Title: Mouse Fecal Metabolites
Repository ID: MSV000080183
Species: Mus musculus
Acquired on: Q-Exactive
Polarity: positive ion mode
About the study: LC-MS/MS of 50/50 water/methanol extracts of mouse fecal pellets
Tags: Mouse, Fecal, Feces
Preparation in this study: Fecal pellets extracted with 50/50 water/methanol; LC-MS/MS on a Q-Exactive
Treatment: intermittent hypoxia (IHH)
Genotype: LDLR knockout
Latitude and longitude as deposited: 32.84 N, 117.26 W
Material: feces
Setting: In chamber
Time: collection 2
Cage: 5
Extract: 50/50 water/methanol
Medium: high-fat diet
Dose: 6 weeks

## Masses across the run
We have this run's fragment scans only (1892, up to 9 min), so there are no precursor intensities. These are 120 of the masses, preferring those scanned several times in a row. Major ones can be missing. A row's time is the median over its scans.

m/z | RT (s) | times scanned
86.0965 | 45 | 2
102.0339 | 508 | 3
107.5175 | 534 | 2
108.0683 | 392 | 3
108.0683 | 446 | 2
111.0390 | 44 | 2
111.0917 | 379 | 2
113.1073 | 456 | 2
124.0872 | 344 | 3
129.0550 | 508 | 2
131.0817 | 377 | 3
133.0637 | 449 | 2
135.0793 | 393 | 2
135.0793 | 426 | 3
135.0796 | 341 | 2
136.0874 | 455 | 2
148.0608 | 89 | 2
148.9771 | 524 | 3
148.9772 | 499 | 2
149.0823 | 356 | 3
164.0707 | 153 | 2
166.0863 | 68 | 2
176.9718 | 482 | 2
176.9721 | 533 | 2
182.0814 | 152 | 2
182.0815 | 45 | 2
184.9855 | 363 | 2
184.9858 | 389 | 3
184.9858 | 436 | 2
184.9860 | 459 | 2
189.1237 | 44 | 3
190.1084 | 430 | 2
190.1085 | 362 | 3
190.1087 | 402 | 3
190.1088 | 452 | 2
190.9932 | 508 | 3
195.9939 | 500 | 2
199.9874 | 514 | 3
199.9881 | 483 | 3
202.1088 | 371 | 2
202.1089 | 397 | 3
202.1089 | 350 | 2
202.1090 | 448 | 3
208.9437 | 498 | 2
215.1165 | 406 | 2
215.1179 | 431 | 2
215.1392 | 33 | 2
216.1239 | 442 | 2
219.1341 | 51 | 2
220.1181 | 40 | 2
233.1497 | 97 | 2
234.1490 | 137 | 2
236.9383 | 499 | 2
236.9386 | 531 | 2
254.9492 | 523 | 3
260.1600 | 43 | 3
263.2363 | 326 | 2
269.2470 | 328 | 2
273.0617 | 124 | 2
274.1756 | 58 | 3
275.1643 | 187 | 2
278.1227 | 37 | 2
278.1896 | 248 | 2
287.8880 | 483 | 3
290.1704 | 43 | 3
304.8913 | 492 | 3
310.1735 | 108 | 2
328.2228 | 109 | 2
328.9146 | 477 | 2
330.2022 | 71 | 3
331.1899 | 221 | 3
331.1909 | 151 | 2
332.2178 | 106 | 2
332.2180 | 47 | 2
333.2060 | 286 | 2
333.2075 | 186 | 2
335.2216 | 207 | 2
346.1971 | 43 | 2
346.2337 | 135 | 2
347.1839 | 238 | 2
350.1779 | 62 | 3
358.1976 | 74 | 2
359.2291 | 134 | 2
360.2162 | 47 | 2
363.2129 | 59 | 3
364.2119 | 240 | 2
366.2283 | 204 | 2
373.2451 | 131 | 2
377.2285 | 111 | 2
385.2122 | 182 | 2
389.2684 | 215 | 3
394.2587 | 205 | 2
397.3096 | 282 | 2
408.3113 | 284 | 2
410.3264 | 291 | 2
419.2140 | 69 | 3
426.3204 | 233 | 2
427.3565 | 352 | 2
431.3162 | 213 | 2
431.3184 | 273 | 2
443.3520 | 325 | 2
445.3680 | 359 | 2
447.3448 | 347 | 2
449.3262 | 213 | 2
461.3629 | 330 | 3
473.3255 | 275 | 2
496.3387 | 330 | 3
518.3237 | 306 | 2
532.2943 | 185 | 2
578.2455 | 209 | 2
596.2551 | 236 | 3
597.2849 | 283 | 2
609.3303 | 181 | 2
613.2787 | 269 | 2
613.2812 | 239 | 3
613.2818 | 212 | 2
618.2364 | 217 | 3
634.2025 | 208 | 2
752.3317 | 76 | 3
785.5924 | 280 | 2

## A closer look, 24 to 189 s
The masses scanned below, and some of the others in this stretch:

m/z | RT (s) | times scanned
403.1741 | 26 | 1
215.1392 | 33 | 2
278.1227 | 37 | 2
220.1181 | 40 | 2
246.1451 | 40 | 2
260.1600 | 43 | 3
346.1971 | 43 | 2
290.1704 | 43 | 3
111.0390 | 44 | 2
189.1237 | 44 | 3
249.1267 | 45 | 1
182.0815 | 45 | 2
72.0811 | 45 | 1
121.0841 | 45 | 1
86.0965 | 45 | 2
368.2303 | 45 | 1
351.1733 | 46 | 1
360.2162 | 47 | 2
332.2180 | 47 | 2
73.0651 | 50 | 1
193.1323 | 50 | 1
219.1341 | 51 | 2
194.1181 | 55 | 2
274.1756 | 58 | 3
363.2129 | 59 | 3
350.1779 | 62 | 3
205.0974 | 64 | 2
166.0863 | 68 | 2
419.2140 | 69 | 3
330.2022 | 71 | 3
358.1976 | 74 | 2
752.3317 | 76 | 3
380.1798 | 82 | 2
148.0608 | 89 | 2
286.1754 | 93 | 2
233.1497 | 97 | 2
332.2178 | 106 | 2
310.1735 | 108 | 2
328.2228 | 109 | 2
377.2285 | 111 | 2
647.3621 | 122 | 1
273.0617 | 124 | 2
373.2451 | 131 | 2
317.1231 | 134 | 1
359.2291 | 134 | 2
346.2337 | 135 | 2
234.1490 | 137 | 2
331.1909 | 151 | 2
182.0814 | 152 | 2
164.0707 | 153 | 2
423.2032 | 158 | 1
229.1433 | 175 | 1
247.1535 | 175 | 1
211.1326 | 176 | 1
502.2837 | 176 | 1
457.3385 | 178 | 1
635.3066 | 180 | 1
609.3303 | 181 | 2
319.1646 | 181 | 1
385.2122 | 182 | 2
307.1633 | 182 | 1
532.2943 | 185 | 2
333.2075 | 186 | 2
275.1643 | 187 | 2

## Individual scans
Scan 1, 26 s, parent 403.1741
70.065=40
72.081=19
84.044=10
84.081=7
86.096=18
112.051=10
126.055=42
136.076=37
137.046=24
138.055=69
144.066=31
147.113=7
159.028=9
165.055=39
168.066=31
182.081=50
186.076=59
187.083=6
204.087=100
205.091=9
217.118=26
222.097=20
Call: By mass alone: 144.066 C6H10NO3+, 86.096 C5H12N+, 84.081 C5H10N+, 84.044 C4H6NO+, 72.081 C4H10N+, 70.065 C4H8N+. Often a marker: 86.096 (leucine or isoleucine immonium), 70.065 (proline immonium); isomers are possible.

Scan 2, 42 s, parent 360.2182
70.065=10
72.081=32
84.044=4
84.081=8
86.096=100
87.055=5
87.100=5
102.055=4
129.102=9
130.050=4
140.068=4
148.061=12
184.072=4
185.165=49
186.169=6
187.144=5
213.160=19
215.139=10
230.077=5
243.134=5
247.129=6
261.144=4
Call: By mass alone: 86.096 C5H12N+, 84.081 C5H10N+, 72.081 C4H10N+, 70.065 C4H8N+.

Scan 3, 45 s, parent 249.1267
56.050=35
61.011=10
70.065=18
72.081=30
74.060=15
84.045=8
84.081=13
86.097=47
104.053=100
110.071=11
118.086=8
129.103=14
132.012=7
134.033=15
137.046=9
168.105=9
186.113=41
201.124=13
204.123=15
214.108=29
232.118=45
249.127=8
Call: [M+H]+ of C10H20N2O3S; a weak lead is met-val, CSCCC(N)C(=O)NC(C(=O)O)C(C)C or something close to it. Class: Carboxylic acids and derivatives.
Peak assignments: 56.050 = C3H6N+ (C7H15NO3S lost); 61.011 = C2H5S+ (C8H16N2O3 lost); 70.065 = C4H8N+ (C6H13NO3S lost); 72.081 = C4H10N+ (C6H11NO3S lost); 74.060 = C3H8NO+ (C7H13NO2S lost); 84.045 = C4H6NO+ (C6H15NO2S lost); 84.081 = C5H10N+ (C5H11NO3S lost); 86.097 = C5H12N+ (C5H9NO3S lost); 104.053 = C4H10NS+ (C6H11NO3 lost); 118.086 = C5H12NO2+ (C5H9NOS lost); 129.103 = C6H13N2O+ (C4H8O2S lost); 132.012 = C4H6NO2S+ (C6H15NO lost); 186.113 = C9H16NO3+ (CH5NS lost); 201.124 = C9H17N2O3+ (CH4S lost); 249.127 = precursor

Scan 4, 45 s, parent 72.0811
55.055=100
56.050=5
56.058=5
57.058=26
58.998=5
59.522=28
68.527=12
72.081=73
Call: Ion formula C4H10N+; adduct and structure open. May be an in-source fragment.
Peak assignments: 55.055 = C4H7+ (NH3 lost); 56.050 = C3H6N+ (CH4 lost); 72.081 = precursor

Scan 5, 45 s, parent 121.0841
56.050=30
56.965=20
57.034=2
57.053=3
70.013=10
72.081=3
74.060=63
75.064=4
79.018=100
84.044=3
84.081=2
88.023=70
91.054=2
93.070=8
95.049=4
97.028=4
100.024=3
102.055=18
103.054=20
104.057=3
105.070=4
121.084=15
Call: Ion formula C8H10N+; adduct and structure open. What was isolated is the M+1 isotope of that ion.

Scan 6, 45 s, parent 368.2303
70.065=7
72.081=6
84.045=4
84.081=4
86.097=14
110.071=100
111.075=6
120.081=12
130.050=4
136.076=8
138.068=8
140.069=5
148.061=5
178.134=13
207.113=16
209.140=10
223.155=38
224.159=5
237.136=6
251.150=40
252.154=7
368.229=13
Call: [M+H]+ of C17H29N5O4; a weak lead is CC(C)CC(N)C(=O)NC(Cc1cnc[nH]1)C(=O)NC(C(=O)O)C(C)C or something close to it.
Peak assignments: 70.065 = C4H8N+; 72.081 = C4H10N+; 84.045 = C4H6NO+; 84.081 = C5H10N+; 86.097 = C5H12N+; 110.071 = C5H8N3+; 120.081 = C8H10N+; 130.050 = C5H8NO3+; 136.076 = C8H10NO+; 178.134 = C10H16N3+ (C7H14N2O4 lost); 207.113 = C11H15N2O2+ (C6H15N3O2 lost); 209.140 = C10H17N4O+ (C7H13NO3 lost); 223.155 = C11H19N4O+ (C6H11NO3 lost); 237.136 = C11H17N4O2+ (C6H13NO2 lost); 251.150 = C12H19N4O2+ (C5H11NO2 lost); 368.229 = precursor

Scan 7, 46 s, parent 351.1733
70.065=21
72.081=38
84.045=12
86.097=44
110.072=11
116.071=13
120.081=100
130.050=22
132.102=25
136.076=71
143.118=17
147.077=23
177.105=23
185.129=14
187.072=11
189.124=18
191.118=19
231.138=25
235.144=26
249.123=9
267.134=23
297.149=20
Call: Ion C14H27N2O8+, likely [M+H]+ of C14H26N2O8; structure open.
Peak assignments: 70.065 = C4H8N+; 72.081 = C4H10N+; 84.045 = C4H6NO+; 86.097 = C5H12N+; 116.071 = C5H10NO2+; 120.081 = C8H10N+; 130.050 = C5H8NO3+; 132.102 = C6H14NO2+; 136.076 = C8H10NO+; 143.118 = C7H15N2O+; 147.077 = C5H11N2O3+; 185.129 = C9H17N2O2+ (C5H10O6 lost); 187.072 = C7H11N2O4+ (C7H16O4 lost); 189.124 = C8H17N2O3+ (C6H10O5 lost); 191.118 = C11H15N2O+; 235.144 = C13H19N2O2+; 249.123 = C13H17N2O3+; 267.134 = C13H19N2O4+

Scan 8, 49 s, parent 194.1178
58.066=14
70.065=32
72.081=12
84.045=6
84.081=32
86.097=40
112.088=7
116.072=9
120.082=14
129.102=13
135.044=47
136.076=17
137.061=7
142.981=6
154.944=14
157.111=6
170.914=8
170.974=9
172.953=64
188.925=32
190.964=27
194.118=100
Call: Ion C11H16NO2+, likely [M+H]+ of C11H15NO2; structure open. This scan alone may not settle the call.
Peak assignments: 58.066 = C3H8N+ (C8H8O2 lost); 70.065 = C4H8N+ (C7H8O2 lost); 72.081 = C4H10N+ (C7H6O2 lost); 84.045 = C4H6NO+ (C7H10O lost); 84.081 = C5H10N+ (C6H6O2 lost); 86.097 = C5H12N+ (C6H4O2 lost); 135.044 = C8H7O2+ (C3H9N lost); 136.076 = C8H10NO+ (C3H6O lost); 194.118 = precursor

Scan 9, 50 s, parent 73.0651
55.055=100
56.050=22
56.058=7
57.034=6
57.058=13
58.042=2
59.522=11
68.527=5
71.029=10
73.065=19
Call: Ion C4H9O+, likely [M+H]+ of C4H8O; structure open. Class: Organooxygen compounds.
Ranked candidates for C4H8O [M+H]+: 2-methylpropanal, CC(C)C=O (0.39); Butanone, CCC(C)=O (0.11); not listed (0.50)
Peak assignments: 55.055 = C4H7+ (H2O lost); 57.034 = C3H5O+ (CH4 lost); 73.065 = precursor

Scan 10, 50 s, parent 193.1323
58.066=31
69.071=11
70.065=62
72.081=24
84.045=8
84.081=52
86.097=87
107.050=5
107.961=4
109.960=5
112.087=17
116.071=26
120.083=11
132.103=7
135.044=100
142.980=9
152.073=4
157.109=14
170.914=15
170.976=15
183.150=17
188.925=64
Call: Ion formula probably C9H18N2NaO+. This ion alone may not settle the call.

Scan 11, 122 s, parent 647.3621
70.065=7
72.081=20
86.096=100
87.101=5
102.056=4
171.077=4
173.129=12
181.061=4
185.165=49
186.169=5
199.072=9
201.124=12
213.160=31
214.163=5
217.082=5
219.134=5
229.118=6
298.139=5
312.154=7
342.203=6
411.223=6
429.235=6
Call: Ion C28H51N6O11+, likely [M+H]+ of C28H50N6O11; structure open.
Peak assignments: 70.065 = C4H8N+; 72.081 = C4H10N+; 86.096 = C5H12N+; 173.129 = C8H17N2O2+; 185.165 = C10H21N2O+; 201.124 = C9H17N2O3+; 213.160 = C11H21N2O2+; 312.154 = C14H22N3O5+; 342.203 = C16H28N3O5+

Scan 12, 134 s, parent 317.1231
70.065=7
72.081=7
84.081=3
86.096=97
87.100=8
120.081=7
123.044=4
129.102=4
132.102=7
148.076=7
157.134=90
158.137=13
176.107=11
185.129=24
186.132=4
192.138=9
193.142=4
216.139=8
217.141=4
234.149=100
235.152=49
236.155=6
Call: By mass alone: 120.081 C8H10N+, 86.096 C5H12N+, 72.081 C4H10N+, 70.065 C4H8N+. Often a marker: 86.096 (leucine or isoleucine immonium); isomers are possible.

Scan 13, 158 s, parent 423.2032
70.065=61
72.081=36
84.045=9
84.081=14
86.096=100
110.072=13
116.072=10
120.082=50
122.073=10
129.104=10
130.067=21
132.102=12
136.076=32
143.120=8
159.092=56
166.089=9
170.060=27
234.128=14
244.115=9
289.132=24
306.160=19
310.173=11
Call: Ion formula probably C21H28N4NaO4+. This ion alone may not settle the call.
Peak assignments: 70.065 = C4H8N+; 72.081 = C4H10N+; 84.045 = C4H6NO+; 84.081 = C5H10N+; 86.096 = C5H12N+; 110.072 = C5H8N3+; 122.073 = C8H10O+•; 132.102 = C6H14NO2+; 136.076 = C8H10NO+; 159.092 = C10H11N2+; 170.060 = C11H8NO+; 234.128 = C17H16N+ (C4H12N3NaO4 lost)

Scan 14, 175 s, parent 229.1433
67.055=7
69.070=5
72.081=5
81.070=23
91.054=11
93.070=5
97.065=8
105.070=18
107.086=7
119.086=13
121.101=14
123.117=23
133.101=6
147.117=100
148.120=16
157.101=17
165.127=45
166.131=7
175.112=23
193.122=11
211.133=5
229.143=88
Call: Ion formula C12H21O4+; adduct and structure open.
Peak assignments: 67.055 = C5H7+ (C7H14O4 lost); 69.070 = C5H9+ (C7H12O4 lost); 81.070 = C6H9+ (C6H12O4 lost); 91.054 = C7H7+; 93.070 = C7H9+ (C5H12O4 lost); 97.065 = C6H9O+ (C6H12O3 lost); 105.070 = C8H9+; 107.086 = C8H11+ (C4H10O4 lost); 119.086 = C9H11+; 121.101 = C9H13+ (C3H8O4 lost); 123.117 = C9H15+ (C3H6O4 lost); 133.101 = C10H13+; 147.117 = C11H15+; 157.101 = C12H13+; 165.127 = C11H17O+ (CH2O2 + H2O lost); 175.112 = C12H15O+ (3 H2O lost); 193.122 = C12H17O2+ (2 H2O lost); 211.133 = C12H19O3+ (H2O lost); 229.143 = precursor

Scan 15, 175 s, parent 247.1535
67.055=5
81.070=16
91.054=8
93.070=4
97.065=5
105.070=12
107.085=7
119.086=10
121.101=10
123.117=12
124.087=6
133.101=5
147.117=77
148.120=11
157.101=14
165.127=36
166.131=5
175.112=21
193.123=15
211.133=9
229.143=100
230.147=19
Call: Ion C12H23O5+, likely [M+H]+ of C12H22O5; structure open.
Peak assignments: 67.055 = C5H7+ (C7H16O5 lost); 81.070 = C6H9+ (C6H14O5 lost); 91.054 = C7H7+; 97.065 = C6H9O+ (C6H14O4 lost); 105.070 = C8H9+; 107.085 = C8H11+; 119.086 = C9H11+; 121.101 = C9H13+; 123.117 = C9H15+ (C3H8O5 lost); 133.101 = C10H13+; 147.117 = C11H15+; 157.101 = C12H13+; 165.127 = C11H17O+; 175.112 = C12H15O+; 193.123 = C12H17O2+ (3 H2O lost); 211.133 = C12H19O3+ (2 H2O lost); 229.143 = C12H21O4+ (H2O lost)

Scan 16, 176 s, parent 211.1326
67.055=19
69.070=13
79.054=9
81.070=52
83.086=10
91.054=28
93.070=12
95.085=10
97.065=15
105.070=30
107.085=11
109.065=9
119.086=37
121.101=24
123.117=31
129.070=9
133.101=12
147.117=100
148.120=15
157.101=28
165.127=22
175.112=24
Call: Elutes with scan 15, and the two masses fit one molecule, C12H22O5, as [M+H]+ there and [M+H-2H2O]+ here. So this ion is probably C12H19O3+.
Peak assignments: 67.055 = C5H7+ (C7H12O3 lost); 69.070 = C5H9+ (C7H10O3 lost); 79.054 = C6H7+ (C6H12O3 lost); 81.070 = C6H9+ (C6H10O3 lost); 83.086 = C6H11+ (C6H8O3 lost); 91.054 = C7H7+ (C5H12O3 lost); 93.070 = C7H9+ (C5H10O3 lost); 95.085 = C7H11+ (C5H8O3 lost); 97.065 = C6H9O+ (C6H10O2 lost); 105.070 = C8H9+ (C4H10O3 lost); 107.085 = C8H11+ (C4H8O3 lost); 109.065 = C7H9O+ (C5H10O2 lost); 119.086 = C9H11+ (C3H8O3 lost); 121.101 = C9H13+ (C3H6O3 lost); 123.117 = C9H15+ (C3H4O3 lost); 129.070 = C10H9+; 133.101 = C10H13+ (C2H6O3 lost); 147.117 = C11H15+ (CH2O2 + H2O lost); 157.101 = C12H13+ (3 H2O lost); 165.127 = C11H17O+ (CH2O2 lost); 175.112 = C12H15O+ (2 H2O lost)

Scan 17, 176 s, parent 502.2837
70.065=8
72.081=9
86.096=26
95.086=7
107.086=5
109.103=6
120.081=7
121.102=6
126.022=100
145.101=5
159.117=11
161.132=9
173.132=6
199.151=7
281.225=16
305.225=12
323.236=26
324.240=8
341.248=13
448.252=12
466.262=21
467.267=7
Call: Ion C25H44NO7S+, likely [M+H]+ of C25H43NO7S; structure open.
Ranked candidates for C25H43NO7S [M+H]+: CC(CC(=O)NCCS(=O)(=O)O)C1CCC2C3C(O)C(O)C4CC(O)CCC4(C)C3CCC12C (in silico) (0.13); CC(CC(=O)NCCS(=O)(=O)O)C1CCC2C3C(O)CC4CC(O)CCC4(C)C3CC(O)C12C (0.06); CC12CCC(O)CC1CC(O)C1C2CCC2(C)C(C(CO)CC(=O)NCCS(=O)(=O)O)CCC12 (in silico) (0.03); not listed (0.78)
Peak assignments: 70.065 = C4H8N+; 72.081 = C4H10N+; 86.096 = C5H12N+; 95.086 = C7H11+; 107.086 = C8H11+; 120.081 = C8H10N+; 121.102 = C9H13+; 126.022 = C2H8NO3S+; 145.101 = C11H13+; 159.117 = C12H15+; 161.132 = C12H17+; 173.132 = C13H17+; 199.151 = C12H23S+; 305.225 = C23H29+; 323.236 = C23H31O+; 341.248 = C23H33O2+; 448.252 = C25H38NO4S+ (3 H2O lost); 466.262 = C25H40NO5S+ (2 H2O lost)

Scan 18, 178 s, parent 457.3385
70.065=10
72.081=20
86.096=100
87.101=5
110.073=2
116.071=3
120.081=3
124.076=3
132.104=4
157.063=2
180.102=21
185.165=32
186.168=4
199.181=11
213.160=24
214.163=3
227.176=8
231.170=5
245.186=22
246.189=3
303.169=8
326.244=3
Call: Ion C23H45N4O5+, likely [M+H]+ of C23H44N4O5; structure open.
Peak assignments: 70.065 = C4H8N+; 72.081 = C4H10N+; 86.096 = C5H12N+; 180.102 = C10H14NO2+; 185.165 = C10H21N2O+; 199.181 = C11H23N2O+; 213.160 = C11H21N2O2+; 227.176 = C12H23N2O2+; 231.170 = C11H23N2O3+; 245.186 = C12H25N2O3+

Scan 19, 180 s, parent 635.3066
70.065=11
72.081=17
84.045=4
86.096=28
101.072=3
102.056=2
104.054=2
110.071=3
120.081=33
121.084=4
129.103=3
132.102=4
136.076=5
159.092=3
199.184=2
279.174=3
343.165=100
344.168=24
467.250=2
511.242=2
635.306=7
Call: Ion formula probably C34H43N4O8+.
Peak assignments: 70.065 = C4H8N+; 72.081 = C4H10N+; 86.096 = C5H12N+; 120.081 = C8H10N+; 136.076 = C8H10NO+; 343.165 = C19H23N2O4+; 635.306 = precursor

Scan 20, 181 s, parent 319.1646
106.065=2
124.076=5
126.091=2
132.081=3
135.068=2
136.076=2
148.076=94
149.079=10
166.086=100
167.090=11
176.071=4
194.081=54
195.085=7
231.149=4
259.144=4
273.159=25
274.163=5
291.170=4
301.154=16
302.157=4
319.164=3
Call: Ion C17H23N2O4+, likely [M+H]+ of C17H22N2O4; structure open.
Peak assignments: 124.076 = C7H10NO+ (C10H13NO3 lost); 148.076 = C9H10NO+ (C8H13NO3 lost); 166.086 = C9H12NO2+ (C8H11NO2 lost); 194.081 = C10H12NO3+ (C7H11NO lost); 231.149 = C14H19N2O+ (C3H4O3 lost); 273.159 = C16H21N2O2+ (CH2O2 lost); 291.170 = C16H23N2O3+ (CO lost); 301.154 = C17H21N2O3+ (H2O lost); 319.164 = precursor

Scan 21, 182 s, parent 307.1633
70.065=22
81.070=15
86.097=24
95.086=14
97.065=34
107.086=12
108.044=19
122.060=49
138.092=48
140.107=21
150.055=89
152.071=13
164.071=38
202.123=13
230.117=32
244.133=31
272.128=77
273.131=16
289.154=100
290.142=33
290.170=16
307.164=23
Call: Ion formula C16H23N2O4+; adduct and structure open.
Peak assignments: 70.065 = C4H8N+; 81.070 = C6H9+; 86.097 = C5H12N+; 95.086 = C7H11+; 97.065 = C6H9O+; 107.086 = C8H11+; 108.044 = C6H6NO+ (C10H17NO3 lost); 122.060 = C7H8NO+ (C9H15NO3 lost); 138.092 = C8H12NO+ (C8H11NO3 lost); 140.107 = C8H14NO+ (C8H9NO3 lost); 150.055 = C8H8NO2+ (C8H15NO2 lost); 152.071 = C8H10NO2+ (C8H13NO2 lost); 164.071 = C9H10NO2+ (C7H13NO2 lost); 202.123 = C13H16NO+ (C3H7NO3 lost); 230.117 = C14H16NO2+ (C2H7NO2 lost); 244.133 = C15H18NO2+ (CH5NO2 lost); 272.128 = C16H18NO3+ (H2O + NH3 lost); 289.154 = C16H21N2O3+ (H2O lost); 307.164 = precursor

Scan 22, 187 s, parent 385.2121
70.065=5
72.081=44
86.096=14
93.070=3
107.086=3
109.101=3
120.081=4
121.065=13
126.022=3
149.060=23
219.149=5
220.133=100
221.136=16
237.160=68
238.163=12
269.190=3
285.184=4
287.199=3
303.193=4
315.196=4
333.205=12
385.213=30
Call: Ion formula C22H29N2O4+; adduct and structure open.
Peak assignments: 70.065 = C4H8N+; 72.081 = C4H10N+; 86.096 = C5H12N+; 120.081 = C8H10N+; 121.065 = C8H9O+; 149.060 = C9H9O2+; 219.149 = C13H19N2O+ (C9H10O3 lost); 220.133 = C13H18NO2+ (C9H11NO2 lost); 237.160 = C13H21N2O2+ (C9H8O2 lost); 385.213 = precursor

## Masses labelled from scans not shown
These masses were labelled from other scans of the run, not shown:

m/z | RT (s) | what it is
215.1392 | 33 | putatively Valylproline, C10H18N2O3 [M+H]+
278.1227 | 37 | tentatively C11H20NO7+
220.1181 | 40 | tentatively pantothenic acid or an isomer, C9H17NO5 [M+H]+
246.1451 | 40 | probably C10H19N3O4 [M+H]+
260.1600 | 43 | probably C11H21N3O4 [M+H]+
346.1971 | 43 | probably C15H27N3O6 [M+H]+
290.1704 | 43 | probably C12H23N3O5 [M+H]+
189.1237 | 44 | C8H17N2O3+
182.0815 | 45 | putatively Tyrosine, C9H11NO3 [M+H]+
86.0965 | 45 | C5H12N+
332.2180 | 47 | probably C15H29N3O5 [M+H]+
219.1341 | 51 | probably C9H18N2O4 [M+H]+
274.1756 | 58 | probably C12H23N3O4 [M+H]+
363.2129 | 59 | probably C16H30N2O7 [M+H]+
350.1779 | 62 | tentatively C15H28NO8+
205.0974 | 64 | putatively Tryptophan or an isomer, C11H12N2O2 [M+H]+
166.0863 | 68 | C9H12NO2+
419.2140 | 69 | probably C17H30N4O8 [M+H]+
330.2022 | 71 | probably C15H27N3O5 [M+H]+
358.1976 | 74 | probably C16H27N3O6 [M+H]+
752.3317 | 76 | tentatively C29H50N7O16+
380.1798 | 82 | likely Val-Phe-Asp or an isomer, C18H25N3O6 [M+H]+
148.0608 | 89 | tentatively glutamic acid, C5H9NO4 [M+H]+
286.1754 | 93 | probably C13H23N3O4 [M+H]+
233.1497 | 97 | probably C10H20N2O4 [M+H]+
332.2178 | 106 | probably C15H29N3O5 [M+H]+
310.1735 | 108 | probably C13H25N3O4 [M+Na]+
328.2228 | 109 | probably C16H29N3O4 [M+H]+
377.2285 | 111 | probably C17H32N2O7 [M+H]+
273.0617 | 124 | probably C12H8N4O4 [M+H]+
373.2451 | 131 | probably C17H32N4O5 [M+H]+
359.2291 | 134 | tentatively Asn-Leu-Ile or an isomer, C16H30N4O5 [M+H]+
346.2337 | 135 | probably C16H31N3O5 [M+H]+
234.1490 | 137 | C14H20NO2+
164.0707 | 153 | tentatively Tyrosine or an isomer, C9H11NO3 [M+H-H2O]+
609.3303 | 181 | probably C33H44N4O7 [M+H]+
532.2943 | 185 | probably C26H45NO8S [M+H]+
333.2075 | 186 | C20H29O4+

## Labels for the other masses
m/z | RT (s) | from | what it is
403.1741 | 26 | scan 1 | unlabelled
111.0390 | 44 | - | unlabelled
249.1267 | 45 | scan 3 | tentatively met-val or an isomer, C10H20N2O3S [M+H]+
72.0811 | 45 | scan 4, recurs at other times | C4H10N+ (perhaps background, or a peak's tail)
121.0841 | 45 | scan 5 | perhaps an isotope peak of C8H10N+
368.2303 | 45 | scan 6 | tentatively CC(C)CC(N)C(=O)NC(Cc1cnc[nH]1)C(=O)NC(C(=O)O)C(C)C or an isomer, C17H29N5O4 [M+H]+
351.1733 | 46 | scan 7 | probably C14H26N2O8 [M+H]+
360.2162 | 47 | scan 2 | unlabelled
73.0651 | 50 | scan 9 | probably C4H8O [M+H]+
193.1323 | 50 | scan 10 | tentatively C9H18N2NaO+
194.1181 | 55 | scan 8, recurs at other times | probably C11H15NO2 [M+H]+ (perhaps background, or a peak's tail)
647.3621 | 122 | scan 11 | probably C28H50N6O11 [M+H]+
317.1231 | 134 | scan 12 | unlabelled
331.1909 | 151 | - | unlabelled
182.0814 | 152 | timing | probably [M+H]+ of the molecule that gives 164.0707 (tentatively Tyrosine or an isomer)
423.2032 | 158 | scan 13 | tentatively C21H28N4NaO4+
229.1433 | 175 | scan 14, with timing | probably [M+H-H2O]+ of the molecule that gives 247.1535 (C12H22O5)
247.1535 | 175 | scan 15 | probably C12H22O5 [M+H]+
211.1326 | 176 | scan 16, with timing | probably [M+H-2H2O]+ of the molecule that gives 247.1535 (C12H22O5)
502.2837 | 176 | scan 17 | probably C25H43NO7S [M+H]+
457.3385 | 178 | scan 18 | probably C23H44N4O5 [M+H]+
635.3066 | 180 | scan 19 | tentatively C34H43N4O8+
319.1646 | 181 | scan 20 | probably C17H22N2O4 [M+H]+
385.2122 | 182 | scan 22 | C22H29N2O4+
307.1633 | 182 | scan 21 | C16H23N2O4+
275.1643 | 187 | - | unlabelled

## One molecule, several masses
- At 153 s, 2 masses probably come from one molecule, tentatively Tyrosine or an isomer (C9H11NO3): 164.0707 [M+H-H2O]+ and 182.0814 [M+H]+.
- At 175 s, 3 masses probably come from one molecule, C12H22O5: 247.1535 [M+H]+, 229.1433 [M+H-H2O]+ and 211.1326 [M+H-2H2O]+.